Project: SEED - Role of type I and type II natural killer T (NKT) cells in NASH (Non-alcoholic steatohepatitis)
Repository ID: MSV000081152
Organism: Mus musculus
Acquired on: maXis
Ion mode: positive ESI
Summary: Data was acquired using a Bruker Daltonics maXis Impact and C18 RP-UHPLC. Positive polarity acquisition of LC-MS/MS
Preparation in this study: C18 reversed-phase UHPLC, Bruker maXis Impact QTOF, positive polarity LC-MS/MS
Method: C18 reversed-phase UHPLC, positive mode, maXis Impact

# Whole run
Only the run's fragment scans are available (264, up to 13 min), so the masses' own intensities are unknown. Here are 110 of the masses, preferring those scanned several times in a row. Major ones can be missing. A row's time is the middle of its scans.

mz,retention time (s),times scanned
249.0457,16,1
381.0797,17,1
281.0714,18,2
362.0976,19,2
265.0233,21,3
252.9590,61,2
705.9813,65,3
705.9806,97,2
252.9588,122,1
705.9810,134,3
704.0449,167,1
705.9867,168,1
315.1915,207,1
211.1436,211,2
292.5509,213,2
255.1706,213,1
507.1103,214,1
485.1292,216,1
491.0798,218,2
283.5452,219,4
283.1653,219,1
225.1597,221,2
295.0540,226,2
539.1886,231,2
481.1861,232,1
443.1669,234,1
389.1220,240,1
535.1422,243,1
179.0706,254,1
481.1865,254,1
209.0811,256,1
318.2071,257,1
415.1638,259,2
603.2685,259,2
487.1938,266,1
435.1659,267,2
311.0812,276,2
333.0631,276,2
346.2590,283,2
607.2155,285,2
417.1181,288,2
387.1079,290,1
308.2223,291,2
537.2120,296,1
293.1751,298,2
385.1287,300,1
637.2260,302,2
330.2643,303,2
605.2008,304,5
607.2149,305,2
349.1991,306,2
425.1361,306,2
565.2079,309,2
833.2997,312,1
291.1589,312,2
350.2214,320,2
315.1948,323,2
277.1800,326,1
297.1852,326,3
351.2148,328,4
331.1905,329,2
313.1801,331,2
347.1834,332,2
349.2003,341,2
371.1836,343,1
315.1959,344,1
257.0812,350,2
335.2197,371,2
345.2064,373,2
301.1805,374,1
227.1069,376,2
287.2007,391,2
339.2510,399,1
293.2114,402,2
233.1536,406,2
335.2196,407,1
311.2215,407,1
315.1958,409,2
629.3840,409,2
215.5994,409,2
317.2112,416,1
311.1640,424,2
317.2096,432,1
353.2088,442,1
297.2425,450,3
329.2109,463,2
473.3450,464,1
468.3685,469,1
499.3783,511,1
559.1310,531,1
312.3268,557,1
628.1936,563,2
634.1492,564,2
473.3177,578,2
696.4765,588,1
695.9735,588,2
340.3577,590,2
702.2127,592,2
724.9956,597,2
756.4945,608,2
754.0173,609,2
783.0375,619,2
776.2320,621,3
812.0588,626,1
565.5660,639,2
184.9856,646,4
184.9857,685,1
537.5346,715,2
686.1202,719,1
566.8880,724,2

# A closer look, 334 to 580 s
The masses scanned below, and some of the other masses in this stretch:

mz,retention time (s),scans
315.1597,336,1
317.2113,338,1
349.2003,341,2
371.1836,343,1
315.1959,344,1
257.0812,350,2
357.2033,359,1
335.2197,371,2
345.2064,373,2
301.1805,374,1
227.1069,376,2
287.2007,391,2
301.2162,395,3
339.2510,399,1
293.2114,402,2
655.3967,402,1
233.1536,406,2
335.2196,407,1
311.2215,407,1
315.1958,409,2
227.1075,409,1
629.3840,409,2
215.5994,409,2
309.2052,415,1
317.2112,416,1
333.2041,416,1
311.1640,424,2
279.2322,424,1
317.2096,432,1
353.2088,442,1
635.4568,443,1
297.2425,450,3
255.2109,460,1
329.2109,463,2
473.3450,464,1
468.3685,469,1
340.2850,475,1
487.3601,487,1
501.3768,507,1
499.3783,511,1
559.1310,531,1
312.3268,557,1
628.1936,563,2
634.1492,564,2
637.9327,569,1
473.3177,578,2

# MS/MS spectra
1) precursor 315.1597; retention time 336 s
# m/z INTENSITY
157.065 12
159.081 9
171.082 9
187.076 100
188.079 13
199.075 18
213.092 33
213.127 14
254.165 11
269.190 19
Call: Peaks explained: 213.092 C14H13O2+, 187.076 C12H11O2+. The ion is C19H23O4+. Confidence 0.98.

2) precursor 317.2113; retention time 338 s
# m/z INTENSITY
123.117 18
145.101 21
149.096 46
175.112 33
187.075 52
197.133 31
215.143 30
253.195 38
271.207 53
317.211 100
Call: Fragments: 271.207 C19H27O+, 253.195 C19H25+, 197.133 C15H17+, 187.075 C12H11O2+, 175.112 C12H15O+, 149.096 C10H13O+. The ion is C20H29O3+. Confidence 1.00.

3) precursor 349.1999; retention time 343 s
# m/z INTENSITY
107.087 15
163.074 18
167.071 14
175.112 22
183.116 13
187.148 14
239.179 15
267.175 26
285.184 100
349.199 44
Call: Fragments: 285.184 C19H25O2+, 267.175 C19H23O+, 175.112 C12H15O+, 107.087 C8H11+. Ion C20H29O5+, likely [M+H]+ of C20H28O5; structure open. Confidence 0.94.

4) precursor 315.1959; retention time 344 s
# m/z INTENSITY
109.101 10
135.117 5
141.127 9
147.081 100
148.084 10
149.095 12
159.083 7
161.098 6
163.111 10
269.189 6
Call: Fragment formulas: 149.095 C10H13O+, 147.081 C10H11O+. Ion C20H27O3+, likely [M+H]+ of C20H26O3; structure open. Confidence 0.74.
Candidates for C20H26O3 [M+H]+, with the chance of each: CC(C)c1ccc2c(c1)C(=O)CC1C(C)(C(=O)O)CCCC21C (29%) | C=C(C)c1ccc2c(c1)CCC1C(C)(CCCC1(C)C(=O)O)O2 (4%) | 12-Oxograndiflorenic acid, C=C1CC23CCC4C(C)(C(=O)O)CCCC4(C)C2=CC(=O)C1C3 (3%) | other (64%)

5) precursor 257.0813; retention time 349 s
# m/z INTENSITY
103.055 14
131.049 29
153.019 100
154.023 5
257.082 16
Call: Peaks explained: 153.019 C7H5O4+, 131.049 C9H7O+, 103.055 C8H7+. Neutral formula C15H12O4 ([M+H]+); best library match Pinocembrin, SMILES O=C1CC(c2ccccc2)Oc2cc(O)cc(O)c21. Class: Phenylpropanoids and polyketides / Flavonoids.

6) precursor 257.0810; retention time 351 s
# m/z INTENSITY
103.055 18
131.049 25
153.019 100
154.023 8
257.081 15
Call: Peaks explained: 153.019 C7H5O4+, 131.049 C9H7O+. Pinocembrin, C15H12O4, [M+H]+, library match (level 2). SMILES c1c(O)cc(O)c2c1OC(c1ccccc1)CC2=O. Compound class: Phenylpropanoids and polyketides / Flavonoids.

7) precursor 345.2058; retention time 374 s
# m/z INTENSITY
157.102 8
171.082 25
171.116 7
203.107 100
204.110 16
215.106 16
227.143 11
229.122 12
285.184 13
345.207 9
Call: Peaks explained: 215.106 C14H15O2+, 203.107 C13H15O2+, 171.082 C12H11O+. Ion C21H29O4+, likely [M+H]+ of C21H28O4; structure open. Confidence 0.95. Likely class: Prenol lipids.
Candidates for C21H28O4 [M+H]+, with the chance of each: Methyl 15-hydroxy-7-oxodehydroabietate, COC(=O)C1(C)CCCC2(C)c3ccc(C(C)(C)O)cc3C(=O)CC12 (38%) | COC(=O)C1(C)CCCC2(C)c3cc(OC)c(C(C)=O)cc3CCC12 (27%) | COC(=O)C1(C)CCCC2(C)c3cc(O)c(C(C)C)cc3C(=O)CC12 (5%) | other (30%)

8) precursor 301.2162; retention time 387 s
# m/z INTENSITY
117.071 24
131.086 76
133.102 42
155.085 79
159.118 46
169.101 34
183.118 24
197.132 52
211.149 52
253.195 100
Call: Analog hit: 9-hydroxy-1,4a-dimethyl-7-propan-2-yl-2,3,4,9,10,10a-hexahydrophenanthrene-1-carboxylic acid | CC(C)c1ccc2c(c1)C(O)CC1C(C)(C(=O)O)CCCC21C | [M+H-H2O]+ | delta +2.0157 | +H2. Ion formula C20H29O2+. Most simply two more hydrogens (a reduced form), position undetermined. The link is tentative.

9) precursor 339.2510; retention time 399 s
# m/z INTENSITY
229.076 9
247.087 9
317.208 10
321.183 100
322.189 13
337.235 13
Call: Tentative composition C18H36NaO4+.

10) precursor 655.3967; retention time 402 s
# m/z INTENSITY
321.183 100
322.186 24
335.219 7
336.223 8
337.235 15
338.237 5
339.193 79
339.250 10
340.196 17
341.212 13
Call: Assigned product ions: 339.250 C18H36NaO4+, 339.193 C20H28NaO3+, 337.235 C18H34NaO4+, 321.183 C20H26NaO2+. Tentative composition C40H56NaO6+. Confidence 0.75.

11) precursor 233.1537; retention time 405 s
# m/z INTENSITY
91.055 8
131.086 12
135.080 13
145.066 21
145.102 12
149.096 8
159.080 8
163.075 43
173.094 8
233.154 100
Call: Peaks explained: 163.075 C10H11O2+, 145.066 C10H9O+, 135.080 C9H11O+. The ion is C15H21O2+. Confidence 1.00.

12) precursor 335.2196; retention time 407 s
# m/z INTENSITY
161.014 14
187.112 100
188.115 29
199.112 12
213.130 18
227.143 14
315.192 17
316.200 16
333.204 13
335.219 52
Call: Tentative composition C18H32NaO4+. The call may need more than this one scan. Much of the strong signal is not assigned to this ion.

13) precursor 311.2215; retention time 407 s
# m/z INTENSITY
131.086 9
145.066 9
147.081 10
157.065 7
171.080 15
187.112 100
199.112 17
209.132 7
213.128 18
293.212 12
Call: Mass differences fit H2O to 293.212. Tentative composition C18H31O4+. This ion alone may not settle the call. Much of the strong signal is not assigned to this ion.

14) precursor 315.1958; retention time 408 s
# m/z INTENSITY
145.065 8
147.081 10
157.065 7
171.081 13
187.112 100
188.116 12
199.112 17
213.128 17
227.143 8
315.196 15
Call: Fragments: 227.143 C16H19O+, 213.128 C15H17O+, 199.112 C14H15O+, 187.112 C13H15O+, 171.081 C12H11O+, 147.081 C10H11O+. Putatively 1,4a-dimethyl-9-oxo-7-propan-2-yl-3,4,10,10a-tetrahydro-2H-phenanthrene-1-carboxylic acid (C20H26O3, [M+H]+): CC(C)c1ccc2c(c1)C(=O)CC1C(C)(C(=O)O)CCCC21C. (Prenol lipids)

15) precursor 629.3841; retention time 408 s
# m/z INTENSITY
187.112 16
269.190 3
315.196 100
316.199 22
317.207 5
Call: Elutes with scan 14, and together they fit one molecule, C20H26O3, as [M+H]+ there and [2M+H]+ here. That would make the ion C40H53O6+.

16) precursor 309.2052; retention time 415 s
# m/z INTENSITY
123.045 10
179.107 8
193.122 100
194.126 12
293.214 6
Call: Assigned product ions: 193.122 C12H17O2+, 179.107 C11H15O2+, 123.045 C7H7O2+. Ion C18H29O4+, likely [M+H]+ of C18H28O4; structure open. Confidence 0.78.

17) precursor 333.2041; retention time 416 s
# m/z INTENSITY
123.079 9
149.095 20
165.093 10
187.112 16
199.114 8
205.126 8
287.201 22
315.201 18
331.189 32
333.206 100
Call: Peaks explained: 287.201 C19H27O2+, 149.095 C10H13O+. Tentative composition C20H29O4+.

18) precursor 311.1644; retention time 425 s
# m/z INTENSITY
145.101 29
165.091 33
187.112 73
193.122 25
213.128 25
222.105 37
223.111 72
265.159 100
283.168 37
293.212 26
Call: Fragments: 265.159 C19H21O+, 187.112 C13H15O+. The ion is C20H23O3+. Confidence 0.95.

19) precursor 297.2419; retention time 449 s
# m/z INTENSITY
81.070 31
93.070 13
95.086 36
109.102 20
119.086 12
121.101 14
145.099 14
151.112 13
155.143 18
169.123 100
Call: Assigned product ions: 169.123 C10H17O2+, 95.086 C7H11+, 81.070 C6H9+. The ion is C18H33O3+. Confidence 1.00.

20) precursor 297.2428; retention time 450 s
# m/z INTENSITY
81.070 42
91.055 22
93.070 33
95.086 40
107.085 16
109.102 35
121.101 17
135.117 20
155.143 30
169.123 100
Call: Assigned product ions: 169.123 C10H17O2+, 109.102 C8H13+, 95.086 C7H11+, 81.070 C6H9+. The ion is C18H33O3+. Confidence 1.00.

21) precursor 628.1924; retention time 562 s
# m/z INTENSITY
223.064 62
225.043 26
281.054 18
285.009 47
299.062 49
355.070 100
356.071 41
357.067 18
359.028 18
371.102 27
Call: Level 4: C27H34NO16+.

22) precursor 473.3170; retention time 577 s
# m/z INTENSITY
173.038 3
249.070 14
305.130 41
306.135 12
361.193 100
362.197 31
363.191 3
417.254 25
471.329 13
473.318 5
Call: Fragments: 361.193 C21H30O3P+, 305.130 C17H22O3P+. Ion C29H46O3P+, likely [M+H]+ of C29H45O3P; structure open. Confidence 0.94. Likely class: Benzene and substituted derivatives.
Candidates for C29H45O3P [M+H]+, with the chance of each: CC(C)(C)c1ccc(OP(C)(=O)Oc2ccc(C(C)(C)C)cc2C(C)(C)C)c(C(C)(C)C)c1 (25%) | bis(2,4-ditert-butylphenyl) methyl phosphite, COP(Oc1ccc(C(C)(C)C)cc1C(C)(C)C)Oc1ccc(C(C)(C)C)cc1C(C)(C)C (14%) | Cc1cc(C(C)(C)C)c(OP(O)Oc2ccc(C(C)(C)C)cc2C(C)(C)C)c(C(C)(C)C)c1 (11%) | other (50%)

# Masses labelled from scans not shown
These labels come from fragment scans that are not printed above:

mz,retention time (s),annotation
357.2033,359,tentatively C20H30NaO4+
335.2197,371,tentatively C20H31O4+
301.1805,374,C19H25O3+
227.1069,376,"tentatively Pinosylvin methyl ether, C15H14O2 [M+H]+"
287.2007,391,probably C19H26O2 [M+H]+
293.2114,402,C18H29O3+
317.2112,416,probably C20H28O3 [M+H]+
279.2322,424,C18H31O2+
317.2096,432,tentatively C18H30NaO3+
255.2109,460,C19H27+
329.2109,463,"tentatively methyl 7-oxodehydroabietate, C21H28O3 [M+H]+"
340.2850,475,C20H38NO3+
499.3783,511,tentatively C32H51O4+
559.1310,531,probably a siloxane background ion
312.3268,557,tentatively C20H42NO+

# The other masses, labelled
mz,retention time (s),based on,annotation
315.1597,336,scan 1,C19H23O4+
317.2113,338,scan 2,C20H29O3+
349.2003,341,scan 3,probably C20H28O5 [M+H]+
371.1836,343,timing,probably [M+Na]+ of the molecule that gives 349.2003 (C20H28O5)
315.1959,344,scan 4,probably C20H26O3 [M+H]+
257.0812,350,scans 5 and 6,"putatively Pinocembrin, C15H12O4 [M+H]+"
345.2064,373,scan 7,probably C21H28O4 [M+H]+
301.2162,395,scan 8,C20H29O2+
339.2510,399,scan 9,tentatively C18H36NaO4+
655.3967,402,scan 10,tentatively C40H56NaO6+
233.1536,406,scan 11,C15H21O2+
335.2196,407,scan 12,tentatively C18H32NaO4+ (the spectrum may be mixed)
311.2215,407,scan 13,tentatively C18H31O4+ (the spectrum may be mixed)
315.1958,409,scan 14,"putatively 1,4a-dimethyl-9-oxo-7-propan-2-yl-3,4,10,10a-tetrahydro-2H-phenanthrene-1-carboxylic acid, C20H26O3 [M+H]+"
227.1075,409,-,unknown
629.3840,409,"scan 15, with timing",probably [2M+H]+ of the molecule that gives 315.1958 (C20H26O3)
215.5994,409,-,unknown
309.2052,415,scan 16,probably C18H28O4 [M+H]+
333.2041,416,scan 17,tentatively C20H29O4+
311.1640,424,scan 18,C20H23O3+
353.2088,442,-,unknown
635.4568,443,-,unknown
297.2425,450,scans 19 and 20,C18H33O3+
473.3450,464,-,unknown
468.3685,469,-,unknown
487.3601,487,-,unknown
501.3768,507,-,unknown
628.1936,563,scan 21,C27H34NO16+
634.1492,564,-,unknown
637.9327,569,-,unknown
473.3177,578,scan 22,probably C29H45O3P [M+H]+

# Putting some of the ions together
- At 341 s, 2 masses probably come from one molecule, C20H28O5: 349.2003 [M+H]+ and 371.1836 [M+Na]+.
- At 409 s, 2 masses probably come from one molecule, putatively 1,4a-dimethyl-9-oxo-7-propan-2-yl-3,4,10,10a-tetrahydro-2H-phenanthrene-1-carboxylic acid (C20H26O3): 315.1958 [M+H]+ and 629.3840 [2M+H]+.